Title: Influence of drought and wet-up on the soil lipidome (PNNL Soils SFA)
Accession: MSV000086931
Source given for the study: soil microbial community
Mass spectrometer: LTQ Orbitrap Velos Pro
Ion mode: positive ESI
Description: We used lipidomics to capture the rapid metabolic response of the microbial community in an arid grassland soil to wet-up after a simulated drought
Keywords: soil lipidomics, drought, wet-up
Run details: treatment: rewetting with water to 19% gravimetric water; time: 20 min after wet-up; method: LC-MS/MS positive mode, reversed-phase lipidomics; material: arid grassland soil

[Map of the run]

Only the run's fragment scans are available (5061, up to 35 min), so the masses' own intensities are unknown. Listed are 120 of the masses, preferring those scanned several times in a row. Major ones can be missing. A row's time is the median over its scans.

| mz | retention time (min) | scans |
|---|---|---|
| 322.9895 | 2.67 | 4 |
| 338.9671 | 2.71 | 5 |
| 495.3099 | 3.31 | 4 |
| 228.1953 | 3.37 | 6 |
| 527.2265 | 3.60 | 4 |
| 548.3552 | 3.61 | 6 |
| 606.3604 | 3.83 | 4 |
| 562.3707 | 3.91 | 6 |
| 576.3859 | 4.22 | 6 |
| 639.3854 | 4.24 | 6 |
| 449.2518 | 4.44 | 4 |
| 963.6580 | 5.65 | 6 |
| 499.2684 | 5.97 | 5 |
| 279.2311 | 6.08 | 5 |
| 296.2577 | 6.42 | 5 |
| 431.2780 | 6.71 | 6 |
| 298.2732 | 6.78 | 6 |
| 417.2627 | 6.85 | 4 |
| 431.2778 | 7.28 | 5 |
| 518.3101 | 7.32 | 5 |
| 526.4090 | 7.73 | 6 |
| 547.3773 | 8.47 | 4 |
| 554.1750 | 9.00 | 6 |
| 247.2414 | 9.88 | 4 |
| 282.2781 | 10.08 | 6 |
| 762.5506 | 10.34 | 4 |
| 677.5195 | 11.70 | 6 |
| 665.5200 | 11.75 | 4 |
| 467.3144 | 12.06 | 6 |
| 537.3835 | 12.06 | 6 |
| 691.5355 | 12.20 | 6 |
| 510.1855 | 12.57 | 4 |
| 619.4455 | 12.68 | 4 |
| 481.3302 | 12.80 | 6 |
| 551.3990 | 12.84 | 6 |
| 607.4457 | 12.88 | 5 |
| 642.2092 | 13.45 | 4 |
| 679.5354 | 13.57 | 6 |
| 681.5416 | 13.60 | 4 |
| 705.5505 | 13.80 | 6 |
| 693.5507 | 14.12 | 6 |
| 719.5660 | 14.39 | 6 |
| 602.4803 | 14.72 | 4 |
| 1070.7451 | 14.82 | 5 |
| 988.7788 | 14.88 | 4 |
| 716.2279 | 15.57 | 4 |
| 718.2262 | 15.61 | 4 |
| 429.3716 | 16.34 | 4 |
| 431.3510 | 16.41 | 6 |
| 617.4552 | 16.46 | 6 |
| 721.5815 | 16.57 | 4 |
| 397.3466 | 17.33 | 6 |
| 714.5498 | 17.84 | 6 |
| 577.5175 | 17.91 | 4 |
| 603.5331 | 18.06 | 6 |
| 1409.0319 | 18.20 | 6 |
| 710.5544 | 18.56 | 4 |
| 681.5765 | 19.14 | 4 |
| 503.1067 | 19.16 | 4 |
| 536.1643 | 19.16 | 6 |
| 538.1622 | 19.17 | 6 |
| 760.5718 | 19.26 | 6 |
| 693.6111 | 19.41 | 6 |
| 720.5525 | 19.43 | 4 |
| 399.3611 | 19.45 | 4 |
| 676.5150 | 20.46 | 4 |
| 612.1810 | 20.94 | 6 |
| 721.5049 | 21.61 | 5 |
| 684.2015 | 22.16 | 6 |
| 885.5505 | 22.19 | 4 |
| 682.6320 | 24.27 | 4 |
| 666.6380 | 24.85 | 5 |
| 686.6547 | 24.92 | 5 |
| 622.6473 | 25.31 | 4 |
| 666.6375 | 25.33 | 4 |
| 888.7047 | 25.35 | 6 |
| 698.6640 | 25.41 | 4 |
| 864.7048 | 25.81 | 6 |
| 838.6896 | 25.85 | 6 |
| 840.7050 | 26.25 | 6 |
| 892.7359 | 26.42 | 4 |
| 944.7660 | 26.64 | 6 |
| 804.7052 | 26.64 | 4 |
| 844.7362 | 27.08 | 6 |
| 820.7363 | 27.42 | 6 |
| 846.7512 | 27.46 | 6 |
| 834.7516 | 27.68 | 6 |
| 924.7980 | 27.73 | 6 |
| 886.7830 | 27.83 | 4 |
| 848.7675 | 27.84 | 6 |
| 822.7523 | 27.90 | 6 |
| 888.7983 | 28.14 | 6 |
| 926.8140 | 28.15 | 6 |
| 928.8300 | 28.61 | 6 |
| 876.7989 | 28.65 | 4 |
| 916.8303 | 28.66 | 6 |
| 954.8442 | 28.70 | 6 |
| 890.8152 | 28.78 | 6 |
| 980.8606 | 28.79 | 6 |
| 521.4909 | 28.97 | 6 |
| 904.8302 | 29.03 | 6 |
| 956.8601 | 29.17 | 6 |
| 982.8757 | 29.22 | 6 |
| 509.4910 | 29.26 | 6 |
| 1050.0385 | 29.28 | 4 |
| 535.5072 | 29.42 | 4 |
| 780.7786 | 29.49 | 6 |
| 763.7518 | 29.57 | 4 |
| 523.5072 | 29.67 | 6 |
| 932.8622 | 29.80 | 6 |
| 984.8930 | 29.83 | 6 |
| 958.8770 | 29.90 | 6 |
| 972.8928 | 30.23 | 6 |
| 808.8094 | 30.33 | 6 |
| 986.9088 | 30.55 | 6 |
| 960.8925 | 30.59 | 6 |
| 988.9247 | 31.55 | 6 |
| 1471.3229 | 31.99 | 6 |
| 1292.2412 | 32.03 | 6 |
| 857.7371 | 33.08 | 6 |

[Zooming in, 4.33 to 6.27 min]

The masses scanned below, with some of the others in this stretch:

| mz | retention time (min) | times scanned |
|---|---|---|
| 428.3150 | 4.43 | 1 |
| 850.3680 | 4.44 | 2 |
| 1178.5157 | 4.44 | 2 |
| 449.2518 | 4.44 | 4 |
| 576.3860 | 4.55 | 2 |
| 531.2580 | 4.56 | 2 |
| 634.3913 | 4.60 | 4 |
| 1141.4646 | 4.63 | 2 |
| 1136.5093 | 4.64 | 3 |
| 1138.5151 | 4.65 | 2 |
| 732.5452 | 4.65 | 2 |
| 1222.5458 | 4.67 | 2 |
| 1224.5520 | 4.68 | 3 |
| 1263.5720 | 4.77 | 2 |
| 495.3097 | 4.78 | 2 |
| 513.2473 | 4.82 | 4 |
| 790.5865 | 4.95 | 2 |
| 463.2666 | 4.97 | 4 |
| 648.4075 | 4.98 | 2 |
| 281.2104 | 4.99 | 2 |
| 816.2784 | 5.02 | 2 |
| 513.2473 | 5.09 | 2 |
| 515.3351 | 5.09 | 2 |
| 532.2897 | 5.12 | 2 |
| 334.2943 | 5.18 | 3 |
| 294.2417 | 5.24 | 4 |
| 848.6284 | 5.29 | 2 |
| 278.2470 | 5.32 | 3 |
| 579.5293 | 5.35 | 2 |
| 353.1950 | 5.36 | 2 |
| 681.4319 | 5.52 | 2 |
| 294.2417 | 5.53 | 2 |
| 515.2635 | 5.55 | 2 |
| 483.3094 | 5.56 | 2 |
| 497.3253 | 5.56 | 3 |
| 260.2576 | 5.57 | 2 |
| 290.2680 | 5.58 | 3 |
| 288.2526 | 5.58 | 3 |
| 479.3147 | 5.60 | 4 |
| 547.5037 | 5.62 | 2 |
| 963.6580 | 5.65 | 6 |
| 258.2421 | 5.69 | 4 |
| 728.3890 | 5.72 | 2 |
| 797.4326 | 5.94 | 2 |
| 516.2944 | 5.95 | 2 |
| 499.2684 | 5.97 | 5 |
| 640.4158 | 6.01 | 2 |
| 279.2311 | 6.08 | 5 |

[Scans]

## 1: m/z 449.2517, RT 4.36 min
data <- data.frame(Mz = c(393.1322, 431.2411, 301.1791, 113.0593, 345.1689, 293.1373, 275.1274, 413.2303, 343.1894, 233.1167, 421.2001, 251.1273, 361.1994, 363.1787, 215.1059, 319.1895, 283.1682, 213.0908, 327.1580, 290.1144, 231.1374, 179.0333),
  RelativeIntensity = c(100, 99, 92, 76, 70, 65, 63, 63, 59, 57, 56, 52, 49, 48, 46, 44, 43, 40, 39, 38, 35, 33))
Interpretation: Neutral losses: H2O to 431.2411, 2 H2O to 413.2303. Low-mass fragments fit 113.0593 C6H9O2+.

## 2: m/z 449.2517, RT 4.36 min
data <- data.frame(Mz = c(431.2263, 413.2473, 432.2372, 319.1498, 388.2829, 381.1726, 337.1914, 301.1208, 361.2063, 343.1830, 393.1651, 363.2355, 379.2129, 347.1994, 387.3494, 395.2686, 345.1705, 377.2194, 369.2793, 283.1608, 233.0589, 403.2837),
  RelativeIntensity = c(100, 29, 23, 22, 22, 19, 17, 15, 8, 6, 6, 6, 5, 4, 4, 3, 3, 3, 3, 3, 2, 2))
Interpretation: The ion is C25H37O7+. A better scan would help confirm this. Some main peaks are unassigned, so the spectrum may be mixed.

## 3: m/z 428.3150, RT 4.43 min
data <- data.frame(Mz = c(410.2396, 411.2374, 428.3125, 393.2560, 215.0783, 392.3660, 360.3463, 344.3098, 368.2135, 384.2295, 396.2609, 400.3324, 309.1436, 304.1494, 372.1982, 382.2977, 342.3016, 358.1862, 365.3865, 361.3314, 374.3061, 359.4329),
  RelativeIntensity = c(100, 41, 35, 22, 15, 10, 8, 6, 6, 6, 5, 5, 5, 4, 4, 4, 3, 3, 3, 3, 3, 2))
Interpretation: Ion formula probably C27H42NO3+. A better scan would help confirm this. Some main peaks are unassigned, so the spectrum may be mixed.

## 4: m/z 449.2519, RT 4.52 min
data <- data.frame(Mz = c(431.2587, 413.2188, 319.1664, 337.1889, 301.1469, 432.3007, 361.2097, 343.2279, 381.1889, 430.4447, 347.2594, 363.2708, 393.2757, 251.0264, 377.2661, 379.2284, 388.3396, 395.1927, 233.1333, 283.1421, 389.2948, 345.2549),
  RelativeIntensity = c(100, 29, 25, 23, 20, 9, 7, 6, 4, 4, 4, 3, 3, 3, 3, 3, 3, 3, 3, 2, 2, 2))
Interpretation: Ion formula probably C25H37O7+. A better scan would help confirm this. Some main peaks are unassigned, so the spectrum may be mixed.

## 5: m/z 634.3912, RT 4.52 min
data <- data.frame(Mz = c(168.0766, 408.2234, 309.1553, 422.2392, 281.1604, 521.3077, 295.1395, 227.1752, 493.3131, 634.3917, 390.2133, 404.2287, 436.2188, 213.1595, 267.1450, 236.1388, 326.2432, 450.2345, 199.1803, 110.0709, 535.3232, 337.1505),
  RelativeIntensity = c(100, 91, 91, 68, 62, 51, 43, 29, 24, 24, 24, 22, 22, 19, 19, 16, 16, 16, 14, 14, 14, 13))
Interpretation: Ion C31H52N7O7+, likely [M+H]+ of C31H51N7O7; structure open. Estimated probability 0.71.
Peaks: 110.0709 = C5H8N3+; 168.0766 = C7H10N3O2+; 199.1803 = C11H23N2O+; 213.1595 = C11H21N2O2+; 227.1752 = C12H23N2O2+; 236.1388 = C12H18N3O2+; 267.1450 = C12H19N4O3+; 281.1604 = C13H21N4O3+; 295.1395 = C13H19N4O4+; 309.1553 = C14H21N4O4+; 326.2432 = C17H32N3O3+; 337.1505 = C15H21N4O5+; 390.2133 = C19H28N5O4+; 404.2287 = C20H30N5O4+; 408.2234 = C19H30N5O5+; 422.2392 = C20H32N5O5+; 436.2188 = C20H30N5O6+; 450.2345 = C21H32N5O6+; 521.3077 = C25H41N6O6+; 535.3232 = C26H43N6O6+; 634.3917 = C31H52N7O7+ (precursor)

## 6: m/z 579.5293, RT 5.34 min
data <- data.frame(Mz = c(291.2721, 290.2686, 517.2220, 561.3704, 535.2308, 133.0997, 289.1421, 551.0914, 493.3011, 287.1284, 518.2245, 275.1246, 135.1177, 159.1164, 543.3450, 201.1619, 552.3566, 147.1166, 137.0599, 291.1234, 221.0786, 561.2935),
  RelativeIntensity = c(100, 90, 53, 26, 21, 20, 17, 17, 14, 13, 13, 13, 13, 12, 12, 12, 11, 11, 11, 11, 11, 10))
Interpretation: The ion at 290.2686 would be the monomer if this is a proton-bound dimer. Low-mass fragments fit 159.1164 C12H15+, 147.1166 C11H15+, 137.0599 C8H9O2+.

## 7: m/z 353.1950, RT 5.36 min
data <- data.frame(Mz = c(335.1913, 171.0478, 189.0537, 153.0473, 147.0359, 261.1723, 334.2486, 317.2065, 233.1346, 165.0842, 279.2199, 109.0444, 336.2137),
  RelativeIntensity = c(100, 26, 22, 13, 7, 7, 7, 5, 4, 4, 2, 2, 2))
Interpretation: The ion is C19H29O6+. A better scan would help confirm this. Some main peaks are unassigned, so the spectrum may be mixed.

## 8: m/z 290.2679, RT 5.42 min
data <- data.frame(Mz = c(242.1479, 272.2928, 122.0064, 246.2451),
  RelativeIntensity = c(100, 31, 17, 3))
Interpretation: Ion formula probably C16H36NO3+. Some main peaks are unassigned, so the spectrum may be mixed.

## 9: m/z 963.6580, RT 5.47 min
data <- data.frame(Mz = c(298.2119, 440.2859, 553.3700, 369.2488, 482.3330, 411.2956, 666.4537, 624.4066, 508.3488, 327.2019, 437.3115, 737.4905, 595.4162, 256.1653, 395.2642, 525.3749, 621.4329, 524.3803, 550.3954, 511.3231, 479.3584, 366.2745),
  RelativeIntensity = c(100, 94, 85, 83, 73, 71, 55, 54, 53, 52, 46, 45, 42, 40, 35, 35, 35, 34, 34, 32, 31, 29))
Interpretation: Ion C48H87N10O10+, likely [2M+H]+ of C24H43N5O5; structure open. This ion alone may not settle the call. Estimated probability 0.70.
Peaks: 256.1653 = C12H22N3O3+; 298.2119 = C15H28N3O3+; 366.2745 = C20H36N3O3+

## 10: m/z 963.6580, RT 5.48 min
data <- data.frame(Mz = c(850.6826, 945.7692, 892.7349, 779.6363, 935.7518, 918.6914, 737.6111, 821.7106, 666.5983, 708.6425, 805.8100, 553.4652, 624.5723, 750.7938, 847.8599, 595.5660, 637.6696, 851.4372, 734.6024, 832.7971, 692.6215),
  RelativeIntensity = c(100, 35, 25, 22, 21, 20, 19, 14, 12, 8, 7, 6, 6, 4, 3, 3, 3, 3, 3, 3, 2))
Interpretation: Ion formula probably C48H87N10O10+. This ion alone may not settle the call. Some main peaks are unassigned, so the spectrum may be mixed.

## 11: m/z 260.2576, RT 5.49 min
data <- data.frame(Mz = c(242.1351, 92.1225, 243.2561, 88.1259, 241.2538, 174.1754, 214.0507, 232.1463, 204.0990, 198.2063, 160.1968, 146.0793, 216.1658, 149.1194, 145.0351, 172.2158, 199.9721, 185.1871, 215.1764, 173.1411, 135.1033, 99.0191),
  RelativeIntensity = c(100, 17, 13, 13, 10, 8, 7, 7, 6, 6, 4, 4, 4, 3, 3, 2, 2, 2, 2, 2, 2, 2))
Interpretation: Ion formula probably C15H34NO2+. Some main peaks are unassigned, so the spectrum may be mixed.

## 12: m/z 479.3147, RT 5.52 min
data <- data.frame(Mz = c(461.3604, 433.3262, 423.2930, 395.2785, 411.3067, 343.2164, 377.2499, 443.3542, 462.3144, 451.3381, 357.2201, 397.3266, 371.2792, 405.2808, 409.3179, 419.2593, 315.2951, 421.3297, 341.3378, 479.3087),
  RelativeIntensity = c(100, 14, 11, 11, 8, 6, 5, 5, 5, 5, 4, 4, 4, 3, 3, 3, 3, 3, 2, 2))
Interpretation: Ion formula probably C31H43O4+. This ion alone may not settle the call. Some main peaks are unassigned, so the spectrum may be mixed.

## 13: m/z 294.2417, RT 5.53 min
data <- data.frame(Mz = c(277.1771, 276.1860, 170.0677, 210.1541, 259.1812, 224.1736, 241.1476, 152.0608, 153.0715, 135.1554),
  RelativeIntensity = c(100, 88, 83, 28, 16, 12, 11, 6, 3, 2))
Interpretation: Ion formula probably C18H32NO2+. A better scan would help confirm this. Some main peaks are unassigned, so the spectrum may be mixed.

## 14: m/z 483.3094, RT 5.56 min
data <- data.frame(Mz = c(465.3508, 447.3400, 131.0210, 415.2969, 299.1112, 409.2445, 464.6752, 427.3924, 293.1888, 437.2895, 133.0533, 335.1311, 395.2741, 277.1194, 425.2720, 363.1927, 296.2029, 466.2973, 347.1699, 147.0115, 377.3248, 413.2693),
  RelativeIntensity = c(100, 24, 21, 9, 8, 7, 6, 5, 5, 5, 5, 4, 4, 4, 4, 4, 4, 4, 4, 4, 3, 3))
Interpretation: The ion is C30H43O5+. A better scan would help confirm this. Some main peaks are unassigned, so the spectrum may be mixed.

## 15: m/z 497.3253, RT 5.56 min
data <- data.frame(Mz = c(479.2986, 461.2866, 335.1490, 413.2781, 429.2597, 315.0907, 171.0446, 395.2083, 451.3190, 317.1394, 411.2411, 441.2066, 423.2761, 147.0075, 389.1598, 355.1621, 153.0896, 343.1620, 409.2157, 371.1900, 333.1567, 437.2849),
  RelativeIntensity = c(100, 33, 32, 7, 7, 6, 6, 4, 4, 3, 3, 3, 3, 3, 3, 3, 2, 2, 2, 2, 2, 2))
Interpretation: Ion formula probably C31H45O5+. A better scan would help confirm this. Some main peaks are unassigned, so the spectrum may be mixed.

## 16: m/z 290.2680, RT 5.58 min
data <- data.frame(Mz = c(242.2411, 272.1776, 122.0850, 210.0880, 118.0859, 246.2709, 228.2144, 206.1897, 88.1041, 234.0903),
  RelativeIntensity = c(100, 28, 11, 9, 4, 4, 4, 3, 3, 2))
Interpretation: Ion formula probably C16H36NO3+. A better scan would help confirm this. Some main peaks are unassigned, so the spectrum may be mixed.

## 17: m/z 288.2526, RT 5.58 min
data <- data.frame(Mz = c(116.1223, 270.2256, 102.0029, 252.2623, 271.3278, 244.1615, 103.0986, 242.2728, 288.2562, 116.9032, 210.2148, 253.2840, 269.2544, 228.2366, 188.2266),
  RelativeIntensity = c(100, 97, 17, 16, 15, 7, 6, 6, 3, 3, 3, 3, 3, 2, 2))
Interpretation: Ion formula probably C16H34NO3+. Some main peaks are unassigned, so the spectrum may be mixed.

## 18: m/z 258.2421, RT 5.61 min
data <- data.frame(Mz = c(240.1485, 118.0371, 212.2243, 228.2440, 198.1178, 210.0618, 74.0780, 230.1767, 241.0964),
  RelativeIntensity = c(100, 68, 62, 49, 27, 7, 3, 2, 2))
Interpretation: The ion is C15H32NO2+. Some main peaks are unassigned, so the spectrum may be mixed.

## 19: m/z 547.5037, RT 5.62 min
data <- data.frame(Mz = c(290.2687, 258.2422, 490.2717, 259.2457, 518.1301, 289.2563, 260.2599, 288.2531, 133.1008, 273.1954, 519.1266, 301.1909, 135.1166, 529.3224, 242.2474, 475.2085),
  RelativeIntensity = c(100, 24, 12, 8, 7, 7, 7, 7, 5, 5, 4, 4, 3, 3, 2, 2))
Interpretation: Low-mass fragments fit 133.1008 C10H13+. Ranked ion formulas (unconfirmed): C31H67N2O5+, score 0.27.

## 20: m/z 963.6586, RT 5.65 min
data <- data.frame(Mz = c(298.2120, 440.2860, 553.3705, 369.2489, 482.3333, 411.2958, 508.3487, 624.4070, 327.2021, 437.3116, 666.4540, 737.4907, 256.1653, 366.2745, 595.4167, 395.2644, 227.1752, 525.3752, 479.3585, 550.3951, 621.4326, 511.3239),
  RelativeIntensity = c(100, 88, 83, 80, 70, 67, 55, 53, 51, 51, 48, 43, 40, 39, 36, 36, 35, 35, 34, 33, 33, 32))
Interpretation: Ion C48H87N10O10+, likely [2M+H]+ of C24H43N5O5; structure open. This ion alone may not settle the call. Estimated probability 0.78.
Peaks: 227.1752 = C12H23N2O2+; 256.1653 = C12H22N3O3+; 298.2120 = C15H28N3O3+; 366.2745 = C20H36N3O3+

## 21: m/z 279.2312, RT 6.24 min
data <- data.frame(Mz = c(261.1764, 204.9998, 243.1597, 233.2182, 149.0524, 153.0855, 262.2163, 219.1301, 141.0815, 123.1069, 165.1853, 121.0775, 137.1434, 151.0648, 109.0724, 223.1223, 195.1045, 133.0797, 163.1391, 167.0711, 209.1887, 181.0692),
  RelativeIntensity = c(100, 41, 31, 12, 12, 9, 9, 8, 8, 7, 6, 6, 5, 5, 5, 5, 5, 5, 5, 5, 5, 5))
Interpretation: The ion is C18H31O2+. A better scan would help confirm this. Some main peaks are unassigned, so the spectrum may be mixed.

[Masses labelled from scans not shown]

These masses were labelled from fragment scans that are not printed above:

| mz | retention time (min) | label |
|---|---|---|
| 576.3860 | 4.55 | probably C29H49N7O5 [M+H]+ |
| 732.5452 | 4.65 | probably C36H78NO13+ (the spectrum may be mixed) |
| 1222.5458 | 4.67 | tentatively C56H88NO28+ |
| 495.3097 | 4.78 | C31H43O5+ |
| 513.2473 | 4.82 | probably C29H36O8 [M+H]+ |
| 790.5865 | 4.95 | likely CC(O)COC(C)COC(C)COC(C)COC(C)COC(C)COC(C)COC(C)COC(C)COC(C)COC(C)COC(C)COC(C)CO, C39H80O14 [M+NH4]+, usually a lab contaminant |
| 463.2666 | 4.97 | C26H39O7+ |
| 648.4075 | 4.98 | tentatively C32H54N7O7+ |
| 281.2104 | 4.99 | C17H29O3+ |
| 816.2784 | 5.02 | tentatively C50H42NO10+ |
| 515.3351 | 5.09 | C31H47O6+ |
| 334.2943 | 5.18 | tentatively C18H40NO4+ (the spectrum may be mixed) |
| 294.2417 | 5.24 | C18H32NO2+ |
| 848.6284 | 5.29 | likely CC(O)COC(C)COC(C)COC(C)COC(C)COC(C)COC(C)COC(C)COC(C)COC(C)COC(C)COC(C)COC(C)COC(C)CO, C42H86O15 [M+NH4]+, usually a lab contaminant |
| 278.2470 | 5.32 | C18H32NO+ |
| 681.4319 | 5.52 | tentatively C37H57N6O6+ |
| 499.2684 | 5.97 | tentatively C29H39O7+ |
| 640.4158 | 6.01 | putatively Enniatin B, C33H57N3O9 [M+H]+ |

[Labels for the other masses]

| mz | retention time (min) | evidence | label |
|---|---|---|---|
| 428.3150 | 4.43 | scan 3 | tentatively C27H42NO3+ (the spectrum may be mixed) |
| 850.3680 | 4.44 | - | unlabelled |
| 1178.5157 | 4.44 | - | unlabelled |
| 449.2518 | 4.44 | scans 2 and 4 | probably C25H37O7+ (the spectrum may be mixed) |
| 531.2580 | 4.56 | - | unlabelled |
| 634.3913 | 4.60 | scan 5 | probably C31H51N7O7 [M+H]+ |
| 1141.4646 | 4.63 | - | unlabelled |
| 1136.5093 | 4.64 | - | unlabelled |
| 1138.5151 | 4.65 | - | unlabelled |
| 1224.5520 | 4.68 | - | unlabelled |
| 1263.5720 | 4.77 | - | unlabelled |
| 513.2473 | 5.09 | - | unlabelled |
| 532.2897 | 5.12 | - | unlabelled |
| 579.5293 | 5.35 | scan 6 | unlabelled |
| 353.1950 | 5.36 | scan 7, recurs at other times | probably C19H29O6+ (the spectrum may be mixed) (perhaps background, or a peak's tail) |
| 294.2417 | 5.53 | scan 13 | tentatively C18H32NO2+ (the spectrum may be mixed) |
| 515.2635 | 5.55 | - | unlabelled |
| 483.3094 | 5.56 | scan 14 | probably C30H43O5+ (the spectrum may be mixed) |
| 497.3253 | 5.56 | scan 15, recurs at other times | tentatively C31H45O5+ (the spectrum may be mixed) (perhaps background, or a peak's tail) |
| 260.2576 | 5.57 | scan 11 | tentatively C15H34NO2+ (the spectrum may be mixed) |
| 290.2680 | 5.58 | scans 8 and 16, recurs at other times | tentatively C16H36NO3+ (the spectrum may be mixed) (perhaps background, or a peak's tail) |
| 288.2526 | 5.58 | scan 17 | tentatively C16H34NO3+ (the spectrum may be mixed) |
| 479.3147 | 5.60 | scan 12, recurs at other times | tentatively C31H43O4+ (the spectrum may be mixed) (perhaps background, or a peak's tail) |
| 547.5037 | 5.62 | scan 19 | unlabelled |
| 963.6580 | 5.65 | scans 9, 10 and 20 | probably C24H43N5O5 [2M+H]+ |
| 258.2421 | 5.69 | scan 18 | probably C15H32NO2+ (the spectrum may be mixed) |
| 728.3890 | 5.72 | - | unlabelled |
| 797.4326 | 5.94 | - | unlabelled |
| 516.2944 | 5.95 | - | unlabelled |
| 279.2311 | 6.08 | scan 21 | probably C18H31O2+ (the spectrum may be mixed) |